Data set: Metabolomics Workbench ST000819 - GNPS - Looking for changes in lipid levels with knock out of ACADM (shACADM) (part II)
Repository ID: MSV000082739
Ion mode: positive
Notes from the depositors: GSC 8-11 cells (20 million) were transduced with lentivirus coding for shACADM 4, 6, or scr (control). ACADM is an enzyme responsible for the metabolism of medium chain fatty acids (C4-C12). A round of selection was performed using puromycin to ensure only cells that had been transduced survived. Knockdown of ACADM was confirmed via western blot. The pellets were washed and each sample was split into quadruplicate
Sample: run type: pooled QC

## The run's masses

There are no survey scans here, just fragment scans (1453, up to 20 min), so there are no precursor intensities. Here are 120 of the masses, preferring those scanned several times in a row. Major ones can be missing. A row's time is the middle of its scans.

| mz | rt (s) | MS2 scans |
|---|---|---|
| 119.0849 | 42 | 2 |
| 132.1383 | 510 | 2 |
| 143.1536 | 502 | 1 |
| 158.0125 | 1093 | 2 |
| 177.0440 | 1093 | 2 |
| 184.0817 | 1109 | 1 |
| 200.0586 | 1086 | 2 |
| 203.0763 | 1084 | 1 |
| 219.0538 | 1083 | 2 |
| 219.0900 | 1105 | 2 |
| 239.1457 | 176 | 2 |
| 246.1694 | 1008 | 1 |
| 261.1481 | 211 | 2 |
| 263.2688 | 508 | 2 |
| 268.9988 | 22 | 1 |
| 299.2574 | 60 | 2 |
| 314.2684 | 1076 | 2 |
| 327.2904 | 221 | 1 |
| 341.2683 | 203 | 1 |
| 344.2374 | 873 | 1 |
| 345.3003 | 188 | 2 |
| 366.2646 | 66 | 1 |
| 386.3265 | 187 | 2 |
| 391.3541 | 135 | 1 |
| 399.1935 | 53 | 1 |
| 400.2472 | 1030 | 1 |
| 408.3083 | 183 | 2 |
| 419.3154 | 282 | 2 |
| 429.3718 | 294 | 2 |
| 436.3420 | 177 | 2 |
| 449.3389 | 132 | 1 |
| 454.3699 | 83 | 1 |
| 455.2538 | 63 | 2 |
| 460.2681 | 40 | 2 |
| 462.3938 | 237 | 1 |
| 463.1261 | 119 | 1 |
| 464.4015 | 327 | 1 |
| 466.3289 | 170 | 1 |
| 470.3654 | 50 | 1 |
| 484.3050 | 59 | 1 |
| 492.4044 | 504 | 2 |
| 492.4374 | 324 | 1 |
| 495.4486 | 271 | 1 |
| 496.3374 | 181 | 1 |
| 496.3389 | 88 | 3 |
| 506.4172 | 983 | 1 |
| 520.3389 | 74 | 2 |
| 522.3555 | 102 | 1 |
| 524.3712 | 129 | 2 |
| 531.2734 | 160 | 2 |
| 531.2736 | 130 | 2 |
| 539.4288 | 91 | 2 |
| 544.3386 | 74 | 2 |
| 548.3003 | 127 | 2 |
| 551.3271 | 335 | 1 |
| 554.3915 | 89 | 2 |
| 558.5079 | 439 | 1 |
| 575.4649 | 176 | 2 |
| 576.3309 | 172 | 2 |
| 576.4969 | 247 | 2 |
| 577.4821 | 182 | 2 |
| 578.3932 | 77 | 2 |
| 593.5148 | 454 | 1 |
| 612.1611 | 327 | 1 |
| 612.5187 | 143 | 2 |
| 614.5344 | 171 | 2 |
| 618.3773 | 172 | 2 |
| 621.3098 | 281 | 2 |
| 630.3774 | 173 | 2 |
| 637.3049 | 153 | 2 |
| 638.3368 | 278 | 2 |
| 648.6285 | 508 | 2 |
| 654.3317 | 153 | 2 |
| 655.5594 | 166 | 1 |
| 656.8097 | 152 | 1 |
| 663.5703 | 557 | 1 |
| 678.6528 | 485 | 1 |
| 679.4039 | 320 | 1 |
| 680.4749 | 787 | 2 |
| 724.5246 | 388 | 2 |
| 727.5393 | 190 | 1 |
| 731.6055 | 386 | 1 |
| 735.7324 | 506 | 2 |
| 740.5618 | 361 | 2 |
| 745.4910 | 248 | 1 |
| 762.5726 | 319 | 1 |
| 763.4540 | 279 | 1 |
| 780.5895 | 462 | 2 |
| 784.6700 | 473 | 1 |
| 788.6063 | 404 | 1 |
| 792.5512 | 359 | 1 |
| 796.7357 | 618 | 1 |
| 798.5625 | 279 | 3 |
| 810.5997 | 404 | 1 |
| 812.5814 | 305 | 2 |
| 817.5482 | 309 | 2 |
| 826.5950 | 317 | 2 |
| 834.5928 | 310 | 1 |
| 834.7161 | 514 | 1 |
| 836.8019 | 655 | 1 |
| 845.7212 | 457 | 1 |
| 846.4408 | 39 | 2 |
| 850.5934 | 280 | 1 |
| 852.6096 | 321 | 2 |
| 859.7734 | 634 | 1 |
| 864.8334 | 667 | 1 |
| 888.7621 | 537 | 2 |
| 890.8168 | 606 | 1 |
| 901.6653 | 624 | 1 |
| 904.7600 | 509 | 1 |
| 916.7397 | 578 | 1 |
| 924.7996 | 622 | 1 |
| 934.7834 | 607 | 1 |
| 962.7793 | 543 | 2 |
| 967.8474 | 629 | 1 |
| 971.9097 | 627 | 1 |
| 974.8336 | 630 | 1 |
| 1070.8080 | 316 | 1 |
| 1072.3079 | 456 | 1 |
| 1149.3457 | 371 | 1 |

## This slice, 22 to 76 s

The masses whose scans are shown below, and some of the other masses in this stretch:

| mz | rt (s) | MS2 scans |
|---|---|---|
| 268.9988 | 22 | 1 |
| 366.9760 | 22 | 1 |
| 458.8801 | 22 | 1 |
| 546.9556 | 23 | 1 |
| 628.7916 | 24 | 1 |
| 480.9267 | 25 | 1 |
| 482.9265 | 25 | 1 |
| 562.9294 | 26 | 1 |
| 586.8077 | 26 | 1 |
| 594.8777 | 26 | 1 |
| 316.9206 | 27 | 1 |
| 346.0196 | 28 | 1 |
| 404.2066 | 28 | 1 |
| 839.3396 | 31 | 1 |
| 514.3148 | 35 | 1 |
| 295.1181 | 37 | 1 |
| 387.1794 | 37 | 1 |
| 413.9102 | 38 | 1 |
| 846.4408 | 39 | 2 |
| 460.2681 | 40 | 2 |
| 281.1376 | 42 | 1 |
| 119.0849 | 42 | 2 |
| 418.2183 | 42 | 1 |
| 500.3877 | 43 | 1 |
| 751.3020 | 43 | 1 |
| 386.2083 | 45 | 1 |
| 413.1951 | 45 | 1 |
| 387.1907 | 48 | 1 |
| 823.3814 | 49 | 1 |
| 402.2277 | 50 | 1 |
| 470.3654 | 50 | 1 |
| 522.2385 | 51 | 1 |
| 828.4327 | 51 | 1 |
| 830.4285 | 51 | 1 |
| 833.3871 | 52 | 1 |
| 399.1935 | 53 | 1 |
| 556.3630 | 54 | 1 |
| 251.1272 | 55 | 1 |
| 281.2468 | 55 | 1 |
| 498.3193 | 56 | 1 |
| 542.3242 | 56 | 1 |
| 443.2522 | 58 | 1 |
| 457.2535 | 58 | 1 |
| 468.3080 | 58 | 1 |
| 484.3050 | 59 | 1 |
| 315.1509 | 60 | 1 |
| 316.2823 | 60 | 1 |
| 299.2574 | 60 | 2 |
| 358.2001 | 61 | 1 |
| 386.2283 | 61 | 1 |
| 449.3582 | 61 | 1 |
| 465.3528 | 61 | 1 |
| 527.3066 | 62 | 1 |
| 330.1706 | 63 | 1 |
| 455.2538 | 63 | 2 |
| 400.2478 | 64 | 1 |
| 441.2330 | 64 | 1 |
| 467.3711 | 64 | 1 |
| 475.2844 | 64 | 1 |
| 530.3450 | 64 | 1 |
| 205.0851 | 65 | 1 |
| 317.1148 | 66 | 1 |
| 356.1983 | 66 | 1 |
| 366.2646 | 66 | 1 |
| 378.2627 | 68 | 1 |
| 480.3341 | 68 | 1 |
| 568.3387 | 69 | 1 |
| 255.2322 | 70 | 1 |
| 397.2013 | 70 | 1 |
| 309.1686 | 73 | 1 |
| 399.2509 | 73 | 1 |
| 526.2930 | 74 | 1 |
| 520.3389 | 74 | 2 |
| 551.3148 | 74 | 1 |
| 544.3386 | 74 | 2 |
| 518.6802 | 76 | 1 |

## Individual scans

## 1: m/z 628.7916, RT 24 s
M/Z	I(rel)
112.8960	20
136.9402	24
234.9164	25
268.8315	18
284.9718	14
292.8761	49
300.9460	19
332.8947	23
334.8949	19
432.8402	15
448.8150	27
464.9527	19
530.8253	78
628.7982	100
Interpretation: Reads as inorganic or metal-containing ion.

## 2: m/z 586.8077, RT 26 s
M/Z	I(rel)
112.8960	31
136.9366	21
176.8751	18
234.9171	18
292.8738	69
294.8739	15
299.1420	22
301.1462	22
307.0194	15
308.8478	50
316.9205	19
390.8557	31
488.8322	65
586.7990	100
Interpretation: Reads as inorganic or metal-containing ion.

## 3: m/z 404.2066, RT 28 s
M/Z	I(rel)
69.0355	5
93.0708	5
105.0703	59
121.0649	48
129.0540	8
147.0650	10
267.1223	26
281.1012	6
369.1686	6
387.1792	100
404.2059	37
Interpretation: Likely formula C22H26O6 ([M+NH4]+, ion C22H30NO6+).
Peaks: 93.0708: C7H9+; 105.0703: C8H9+; 121.0649: C8H9O+; 129.0540: C6H9O3+; 147.0650: C6H11O4+; 267.1223: C14H19O5+ (loss of C8H11NO); 281.1012: C14H17O6+ (loss of C8H13N); 369.1686: C22H25O5+ (loss of H2O + NH3); 387.1792: C22H27O6+ (loss of NH3); 404.2059: C22H30NO6+ (precursor)
Structure candidates for C22H26O6 [M+NH4]+, most likely first: Cc1ccc(C2OC3COC(c4ccc(C)cc4)OC3C(C(O)CO)O2)cc1, p=47%; Cc1cccc(C2OC3COC(c4cccc(C)c4)OC3C(C(O)CO)O2)c1, p=6%; Cc1ccccc1C1OC2COC(c3ccccc3C)OC2C(C(O)CO)O1, p=5%; Cc1ccc(C2OCC(C3OC(c4ccc(C)cc4)OC3C(O)CO)O2)cc1, p=4%; none of these, p=38%

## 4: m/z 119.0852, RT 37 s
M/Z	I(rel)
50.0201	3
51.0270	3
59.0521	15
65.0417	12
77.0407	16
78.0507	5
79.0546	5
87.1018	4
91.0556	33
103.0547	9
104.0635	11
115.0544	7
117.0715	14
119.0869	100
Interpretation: Ion formula probably C9H11+. The call may need more than this one scan.

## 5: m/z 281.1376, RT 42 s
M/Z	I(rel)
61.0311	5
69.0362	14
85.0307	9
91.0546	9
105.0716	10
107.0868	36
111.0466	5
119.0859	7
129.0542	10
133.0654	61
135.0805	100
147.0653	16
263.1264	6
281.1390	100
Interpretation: Ion formula C15H21O5+; adduct and structure open.
Peaks: 91.0546: C7H7+ (loss of C8H14O5); 119.0859: C9H11+ (loss of C6H10O5); 129.0542: C6H9O3+ (loss of C9H12O2); 133.0654: C9H9O+ (loss of C6H12O4); 135.0805: C9H11O+ (loss of C6H10O4); 147.0653: C6H11O4+ (loss of C9H10O); 263.1264: C15H19O4+ (loss of H2O); 281.1390: C15H21O5+ (precursor)

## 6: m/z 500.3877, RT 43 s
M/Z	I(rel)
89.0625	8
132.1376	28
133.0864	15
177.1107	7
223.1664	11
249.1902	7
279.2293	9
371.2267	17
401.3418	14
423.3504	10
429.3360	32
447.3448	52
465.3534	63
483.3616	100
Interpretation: Neutral losses: NH3 to 483.3616. Small ions: 133.0864 C6H13O3+, 132.1376 C7H18NO+. Often a marker: 133.0864 (polyethylene glycol unit); isomers are possible. No formula scored well. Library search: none.

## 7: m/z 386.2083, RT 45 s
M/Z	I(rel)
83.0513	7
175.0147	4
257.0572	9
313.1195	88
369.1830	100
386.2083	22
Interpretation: Ion formula probably C19H33NO5P+.
Peaks: 257.0572: C11H14O5P+ (loss of C8H19N); 313.1195: C15H22O5P+ (loss of C4H11N); 369.1830: C19H30O5P+ (loss of NH3); 386.2083: C19H33NO5P+ (precursor)

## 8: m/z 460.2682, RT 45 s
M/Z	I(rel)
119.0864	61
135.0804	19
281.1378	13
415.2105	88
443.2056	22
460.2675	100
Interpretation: Ion formula probably C26H38NO6+.
Peaks: 119.0864: C9H11+; 135.0804: C9H11O+; 281.1378: C15H21O5+ (loss of C11H17NO); 415.2105: C24H31O6+ (loss of C2H7N); 460.2675: C26H38NO6+ (precursor)

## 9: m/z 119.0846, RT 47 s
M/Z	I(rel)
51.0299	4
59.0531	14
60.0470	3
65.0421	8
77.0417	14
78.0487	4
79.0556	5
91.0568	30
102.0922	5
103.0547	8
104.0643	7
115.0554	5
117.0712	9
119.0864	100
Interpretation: Small ions: 103.0547 C8H7+. No formula scored well. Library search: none.

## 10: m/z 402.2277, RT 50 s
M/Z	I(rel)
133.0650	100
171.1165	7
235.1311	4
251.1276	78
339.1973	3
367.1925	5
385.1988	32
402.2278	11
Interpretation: Ion formula probably C23H32NO5+.
Peaks: 133.0650: C9H9O+; 171.1165: C13H15+; 251.1276: C14H19O4+ (loss of C9H13NO); 367.1925: C23H27O4+ (loss of H2O + NH3); 385.1988: C23H29O5+ (loss of NH3); 402.2278: C23H32NO5+ (precursor)

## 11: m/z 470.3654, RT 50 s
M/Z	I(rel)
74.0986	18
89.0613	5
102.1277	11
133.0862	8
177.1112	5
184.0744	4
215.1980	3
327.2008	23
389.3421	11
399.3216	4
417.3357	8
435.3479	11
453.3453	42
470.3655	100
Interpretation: Small ions: 133.0862 C6H13O3+, 102.1277 C6H16N+. Often a marker: 133.0862 (polyethylene glycol unit); isomers are possible. No formula scored well. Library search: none.

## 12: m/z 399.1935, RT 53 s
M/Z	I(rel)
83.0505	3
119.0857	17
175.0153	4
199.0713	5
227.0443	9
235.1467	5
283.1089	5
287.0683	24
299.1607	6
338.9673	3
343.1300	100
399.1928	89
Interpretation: Neutral losses: C4H8 to 343.1300. Small ions: 119.0857 C9H11+. No formula scored well. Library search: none.

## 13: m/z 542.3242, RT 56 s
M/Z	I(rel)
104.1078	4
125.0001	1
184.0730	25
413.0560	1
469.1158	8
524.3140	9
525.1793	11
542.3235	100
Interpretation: lysophosphatidylcholine; LPC 20:5; C28H48NO7P; [M+H]+.
Peaks: 104.1078: C5H14NO+; 125.0001: C2H6O4P+; 184.0730: C5H15NO4P+; 524.3140: C28H47NO6P+ (loss of H2O); 542.3235: C28H49NO7P+ (precursor)

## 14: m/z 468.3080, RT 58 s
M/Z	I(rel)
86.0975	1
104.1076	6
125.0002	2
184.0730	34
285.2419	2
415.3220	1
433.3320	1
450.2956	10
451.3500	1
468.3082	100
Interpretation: Lipid: LPC 14:0 (C22H46NO7P, [M+H]+).
Peaks: 104.1076: C5H14NO+; 125.0002: C2H6O4P+; 184.0730: C5H15NO4P+; 285.2419: C17H33O3+ (loss of C5H14NO4P); 450.2956: C22H45NO6P+ (loss of H2O); 468.3082: C22H47NO7P+ (precursor)

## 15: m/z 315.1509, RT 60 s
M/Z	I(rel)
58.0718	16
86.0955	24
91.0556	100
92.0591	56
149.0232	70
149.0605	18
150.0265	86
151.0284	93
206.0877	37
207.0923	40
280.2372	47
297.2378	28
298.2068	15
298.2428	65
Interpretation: No formula scored well. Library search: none.

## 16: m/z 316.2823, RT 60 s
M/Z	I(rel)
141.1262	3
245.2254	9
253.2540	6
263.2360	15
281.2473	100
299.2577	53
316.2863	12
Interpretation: Likely formula C18H34O3 ([M+NH4]+, ion C18H38NO3+).
Peaks: 245.2254: C18H29+; 253.2540: C17H33O+ (loss of CH5NO2); 263.2360: C18H31O+ (loss of 2 H2O + NH3); 281.2473: C18H33O2+ (loss of H2O + NH3); 299.2577: C18H35O3+ (loss of NH3); 316.2863: C18H38NO3+ (precursor)
Structure candidates for C18H34O3 [M+NH4]+, most likely first: 10-Oxooctadecanoic acid, CCCCCCCCC(=O)CCCCCCCCC(=O)O, p=19%; FA 18:1+1O, CCCCCCCCC1OC1CCCCCCCC(=O)O, p=13%; 9-Oxooctadecanoic acid, CCCCCCCCCC(=O)CCCCCCCC(=O)O, p=10%; 8-oxo-octadecanoic acid, CCCCCCCCCCC(=O)CCCCCCC(=O)O, p=3%; 12-Oxooctadecanoic acid, CCCCCCC(=O)CCCCCCCCCCC(=O)O, p=3%; none of these, p=52%

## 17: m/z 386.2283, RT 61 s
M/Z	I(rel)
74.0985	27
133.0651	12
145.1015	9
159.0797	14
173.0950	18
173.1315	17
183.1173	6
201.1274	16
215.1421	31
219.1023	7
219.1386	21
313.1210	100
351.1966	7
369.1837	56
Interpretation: Small ions: 145.1015 C11H13+. No formula scored well. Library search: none.

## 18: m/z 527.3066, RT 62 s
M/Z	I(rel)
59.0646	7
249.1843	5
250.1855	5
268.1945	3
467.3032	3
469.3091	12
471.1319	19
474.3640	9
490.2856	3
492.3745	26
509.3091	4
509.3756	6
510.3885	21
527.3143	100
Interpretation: No formula scored well. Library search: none.

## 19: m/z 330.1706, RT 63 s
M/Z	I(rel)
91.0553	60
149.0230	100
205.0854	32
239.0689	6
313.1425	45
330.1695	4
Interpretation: [M+NH4]+ of C19H20O4: Benzyl butyl phthalate, CCCCOC(=O)c1ccccc1C(=O)OCc1ccccc1, or an isomer much like it.
Peaks: 149.0230: C8H5O3+ (loss of C11H19NO); 205.0854: C12H13O3+ (loss of C7H11NO); 313.1425: C19H21O4+ (loss of NH3); 330.1695: C19H24NO4+ (precursor)

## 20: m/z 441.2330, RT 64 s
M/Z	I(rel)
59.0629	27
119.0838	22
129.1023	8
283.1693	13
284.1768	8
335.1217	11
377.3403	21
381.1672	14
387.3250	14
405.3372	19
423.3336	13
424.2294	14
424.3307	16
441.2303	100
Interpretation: Small ions: 129.1023 C6H13N2O+. No formula scored well. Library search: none.

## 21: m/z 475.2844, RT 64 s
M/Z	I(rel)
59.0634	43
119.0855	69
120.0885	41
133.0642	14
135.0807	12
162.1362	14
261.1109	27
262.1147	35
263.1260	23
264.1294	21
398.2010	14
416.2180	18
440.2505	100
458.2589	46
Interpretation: Neutral losses: NH3 to 458.2589. Small ions: 135.0807 C9H11O+, 119.0855 C9H11+. No formula scored well. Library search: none.

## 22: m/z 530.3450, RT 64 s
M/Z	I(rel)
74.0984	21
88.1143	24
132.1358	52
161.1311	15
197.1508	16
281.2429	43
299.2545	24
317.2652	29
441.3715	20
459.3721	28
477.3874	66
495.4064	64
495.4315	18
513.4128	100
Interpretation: No formula scored well. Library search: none.

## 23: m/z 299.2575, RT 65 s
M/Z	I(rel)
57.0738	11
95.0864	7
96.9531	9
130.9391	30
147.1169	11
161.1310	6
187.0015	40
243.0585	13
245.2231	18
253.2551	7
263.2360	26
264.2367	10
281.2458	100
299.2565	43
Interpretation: Neutral losses: 2 H2O to 263.2360. Small ions: 95.0864 C7H11+. No formula scored well. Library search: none.

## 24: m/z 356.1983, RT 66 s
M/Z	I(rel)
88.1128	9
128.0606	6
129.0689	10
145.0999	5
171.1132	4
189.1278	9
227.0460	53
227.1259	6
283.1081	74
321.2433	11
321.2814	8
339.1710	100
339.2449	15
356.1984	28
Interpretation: Neutral losses: NH3 to 339.1710. Tentative formulas, best first: C20H26N3O3+, score 0.64; C18H31NO4P+, score 0.21. Top candidate: [M+H]+ of C20H25N3O3. If C20H26N3O3+: fragments: 339.1710 C20H23N2O3+, 283.1081 C16H15N2O3+, 227.0460 C12H7N2O3+, 189.1278 C13H17O+, 171.1132 C8H15N2O2+, 88.1128 C5H14N+. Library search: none.

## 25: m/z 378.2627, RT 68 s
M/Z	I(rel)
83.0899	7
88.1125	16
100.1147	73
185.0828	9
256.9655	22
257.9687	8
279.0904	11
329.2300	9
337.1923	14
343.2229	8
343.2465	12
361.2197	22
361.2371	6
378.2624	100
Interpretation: Small ions: 88.1125 C5H14N+. No formula scored well. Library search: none.

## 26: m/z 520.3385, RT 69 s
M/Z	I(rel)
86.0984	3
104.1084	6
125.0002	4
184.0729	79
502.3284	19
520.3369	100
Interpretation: [M+H]+ of LPC 18:2, C26H50NO7P (rule-based lipid annotation).
Peaks: 125.0002: C2H6O4P+; 184.0729: C5H15NO4P+; 502.3284: C26H49NO6P+ (loss of H2O); 520.3369: C26H51NO7P+ (precursor)

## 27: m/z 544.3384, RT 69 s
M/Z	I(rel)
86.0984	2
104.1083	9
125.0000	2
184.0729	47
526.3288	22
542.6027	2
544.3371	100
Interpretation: Level 3: LPC 20:4 | C28H50NO7P | [M+H]+.
Peaks: 125.0000: C2H6O4P+; 184.0729: C5H15NO4P+; 526.3288: C28H49NO6P+ (loss of H2O); 544.3371: C28H51NO7P+ (precursor)

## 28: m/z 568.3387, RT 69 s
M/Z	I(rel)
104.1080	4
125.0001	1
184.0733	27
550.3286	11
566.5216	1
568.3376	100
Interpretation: lysophosphatidylcholine; LPC 22:6; C30H50NO7P; [M+H]+.
Peaks: 104.1080: C5H14NO+; 184.0733: C5H15NO4P+; 550.3286: C30H49NO6P+ (loss of H2O); 568.3376: C30H51NO7P+ (precursor)

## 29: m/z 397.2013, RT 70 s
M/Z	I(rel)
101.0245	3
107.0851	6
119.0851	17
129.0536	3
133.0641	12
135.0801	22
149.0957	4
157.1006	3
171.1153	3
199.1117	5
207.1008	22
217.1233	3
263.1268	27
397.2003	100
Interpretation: Ion formula probably C24H29O5+.
Peaks: 107.0851: C8H11+; 119.0851: C9H11+; 133.0641: C9H9O+; 135.0801: C9H11O+; 149.0957: C10H13O+; 157.1006: C12H13+; 199.1117: C14H15O+ (loss of C10H14O4); 207.1008: C12H15O3+ (loss of C12H14O2); 217.1233: C14H17O2+ (loss of C10H12O3); 263.1268: C15H19O4+ (loss of C9H10O); 397.2003: C24H29O5+ (precursor)
Structure candidates for C24H30O6 [M+H-H2O]+, most likely first: Dimethyldibenzylidene sorbitol, Cc1ccc(C2OC3COC(c4ccc(C)c(C)c4)OC3C(C(O)CO)O2)cc1C, p=10%; Cc1cc(C)cc(C2OC3COC(c4cc(C)cc(C)c4)OC3C(C(O)CO)O2)c1, p=3%; none of these, p=87%

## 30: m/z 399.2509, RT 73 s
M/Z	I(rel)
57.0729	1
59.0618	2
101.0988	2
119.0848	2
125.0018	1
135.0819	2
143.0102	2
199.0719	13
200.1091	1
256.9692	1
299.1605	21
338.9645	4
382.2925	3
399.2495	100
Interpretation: Best structure, with high confidence: Tri(butoxyethyl)phosphate, CCCCOCCOP(=O)(OCCOCCCC)OCCOCCCC (C18H39O7P, [M+H]+).
Peaks: 119.0848: C9H11+; 143.0102: C2H8O5P+; 199.0719: C6H16O5P+; 299.1605: C12H28O6P+ from *OP(=O)(OCCOCCCC)OCCOCCCC; 399.2495: C18H40O7P+ (precursor)
Structure candidates for C18H39O7P [M+H]+, most likely first: Tri(butoxyethyl)phosphate, CCCCOCCOP(=O)(OCCOCCCC)OCCOCCCC, p=93%; none of these, p=7%

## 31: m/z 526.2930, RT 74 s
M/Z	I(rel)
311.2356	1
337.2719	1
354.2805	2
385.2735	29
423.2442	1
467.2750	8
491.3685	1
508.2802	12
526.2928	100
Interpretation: [M+H]+ of LPE 22:6, C27H44NO7P (rule-based lipid annotation).
Peaks: 337.2719: C21H37O3+ (loss of C6H8NO4P); 354.2805: C24H36NO+ (loss of C3H9O6P); 385.2735: C25H37O3+ (loss of C2H8NO4P); 508.2802: C27H43NO6P+ (loss of H2O); 526.2928: C27H45NO7P+ (precursor)

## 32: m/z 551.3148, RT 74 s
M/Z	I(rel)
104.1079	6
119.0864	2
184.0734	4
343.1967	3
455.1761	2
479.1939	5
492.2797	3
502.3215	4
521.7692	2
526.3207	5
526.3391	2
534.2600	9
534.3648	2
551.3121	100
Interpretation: Small ions: 119.0864 C9H11+, 104.1079 C5H14NO+. Often a marker: 104.1079 (choline); isomers are possible. No formula scored well. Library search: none.

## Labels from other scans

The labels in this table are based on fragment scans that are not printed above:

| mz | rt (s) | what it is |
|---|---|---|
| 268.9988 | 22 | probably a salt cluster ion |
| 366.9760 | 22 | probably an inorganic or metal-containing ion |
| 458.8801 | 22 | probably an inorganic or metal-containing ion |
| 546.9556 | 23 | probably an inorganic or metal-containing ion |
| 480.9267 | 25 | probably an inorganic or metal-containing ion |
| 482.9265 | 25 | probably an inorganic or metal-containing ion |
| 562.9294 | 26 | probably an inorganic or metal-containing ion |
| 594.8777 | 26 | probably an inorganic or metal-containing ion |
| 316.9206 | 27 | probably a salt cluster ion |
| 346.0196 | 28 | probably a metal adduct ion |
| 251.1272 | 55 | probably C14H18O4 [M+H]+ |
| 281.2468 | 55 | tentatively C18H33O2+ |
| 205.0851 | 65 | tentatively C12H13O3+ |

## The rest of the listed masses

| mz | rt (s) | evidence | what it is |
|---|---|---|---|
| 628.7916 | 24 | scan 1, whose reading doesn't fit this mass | unlabelled |
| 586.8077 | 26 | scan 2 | probably an inorganic or metal-containing ion |
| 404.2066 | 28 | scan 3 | probably C22H26O6 [M+NH4]+ |
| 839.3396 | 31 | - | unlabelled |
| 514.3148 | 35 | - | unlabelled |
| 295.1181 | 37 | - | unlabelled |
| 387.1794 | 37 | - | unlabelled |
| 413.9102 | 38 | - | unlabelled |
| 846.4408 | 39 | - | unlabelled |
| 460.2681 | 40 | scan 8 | tentatively C26H38NO6+ |
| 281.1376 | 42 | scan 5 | C15H21O5+ |
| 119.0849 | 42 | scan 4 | tentatively C9H11+ |
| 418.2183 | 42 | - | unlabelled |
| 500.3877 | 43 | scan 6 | unlabelled |
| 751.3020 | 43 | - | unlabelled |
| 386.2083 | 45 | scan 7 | tentatively C19H33NO5P+ |
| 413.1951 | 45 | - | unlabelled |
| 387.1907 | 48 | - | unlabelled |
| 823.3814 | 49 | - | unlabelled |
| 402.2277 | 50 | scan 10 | tentatively C23H32NO5+ |
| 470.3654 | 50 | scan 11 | unlabelled |
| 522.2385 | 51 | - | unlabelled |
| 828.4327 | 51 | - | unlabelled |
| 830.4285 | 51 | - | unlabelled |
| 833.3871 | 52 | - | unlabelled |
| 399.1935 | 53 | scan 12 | unlabelled |
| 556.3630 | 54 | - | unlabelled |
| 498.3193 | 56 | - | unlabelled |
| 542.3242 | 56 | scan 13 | LPC 20:5, C28H48NO7P [M+H]+ |
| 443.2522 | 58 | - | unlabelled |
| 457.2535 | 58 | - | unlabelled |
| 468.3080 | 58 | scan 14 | LPC 14:0, C22H46NO7P [M+H]+ |
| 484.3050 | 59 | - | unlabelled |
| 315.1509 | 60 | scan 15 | unlabelled |
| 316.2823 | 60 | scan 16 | probably C18H34O3 [M+NH4]+ |
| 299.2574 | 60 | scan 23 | unlabelled |
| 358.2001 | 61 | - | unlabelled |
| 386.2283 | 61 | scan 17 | unlabelled |
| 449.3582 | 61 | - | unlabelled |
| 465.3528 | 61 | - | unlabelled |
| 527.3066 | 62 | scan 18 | unlabelled |
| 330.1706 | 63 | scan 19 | Benzyl butyl phthalate or an isomer, C19H20O4 [M+NH4]+, usually a lab contaminant |
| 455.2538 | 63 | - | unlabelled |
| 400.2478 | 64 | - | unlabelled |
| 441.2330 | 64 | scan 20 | unlabelled |
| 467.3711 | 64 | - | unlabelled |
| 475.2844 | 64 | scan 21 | unlabelled |
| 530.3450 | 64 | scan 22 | unlabelled |
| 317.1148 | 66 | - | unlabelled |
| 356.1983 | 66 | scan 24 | unlabelled |
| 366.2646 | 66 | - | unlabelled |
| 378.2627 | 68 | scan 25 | unlabelled |
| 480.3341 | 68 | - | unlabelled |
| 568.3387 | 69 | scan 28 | LPC 22:6, C30H50NO7P [M+H]+ |
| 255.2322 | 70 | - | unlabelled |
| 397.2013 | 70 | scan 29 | tentatively C24H29O5+ |
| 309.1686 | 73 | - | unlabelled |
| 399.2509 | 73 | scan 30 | Tri(butoxyethyl)phosphate, C18H39O7P [M+H]+, usually a lab contaminant |
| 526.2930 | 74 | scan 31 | LPE 22:6, C27H44NO7P [M+H]+ |
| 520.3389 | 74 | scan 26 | LPC 18:2, C26H50NO7P [M+H]+ |
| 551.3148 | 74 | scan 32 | unlabelled |
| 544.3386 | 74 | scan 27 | LPC 20:4, C28H50NO7P [M+H]+ |
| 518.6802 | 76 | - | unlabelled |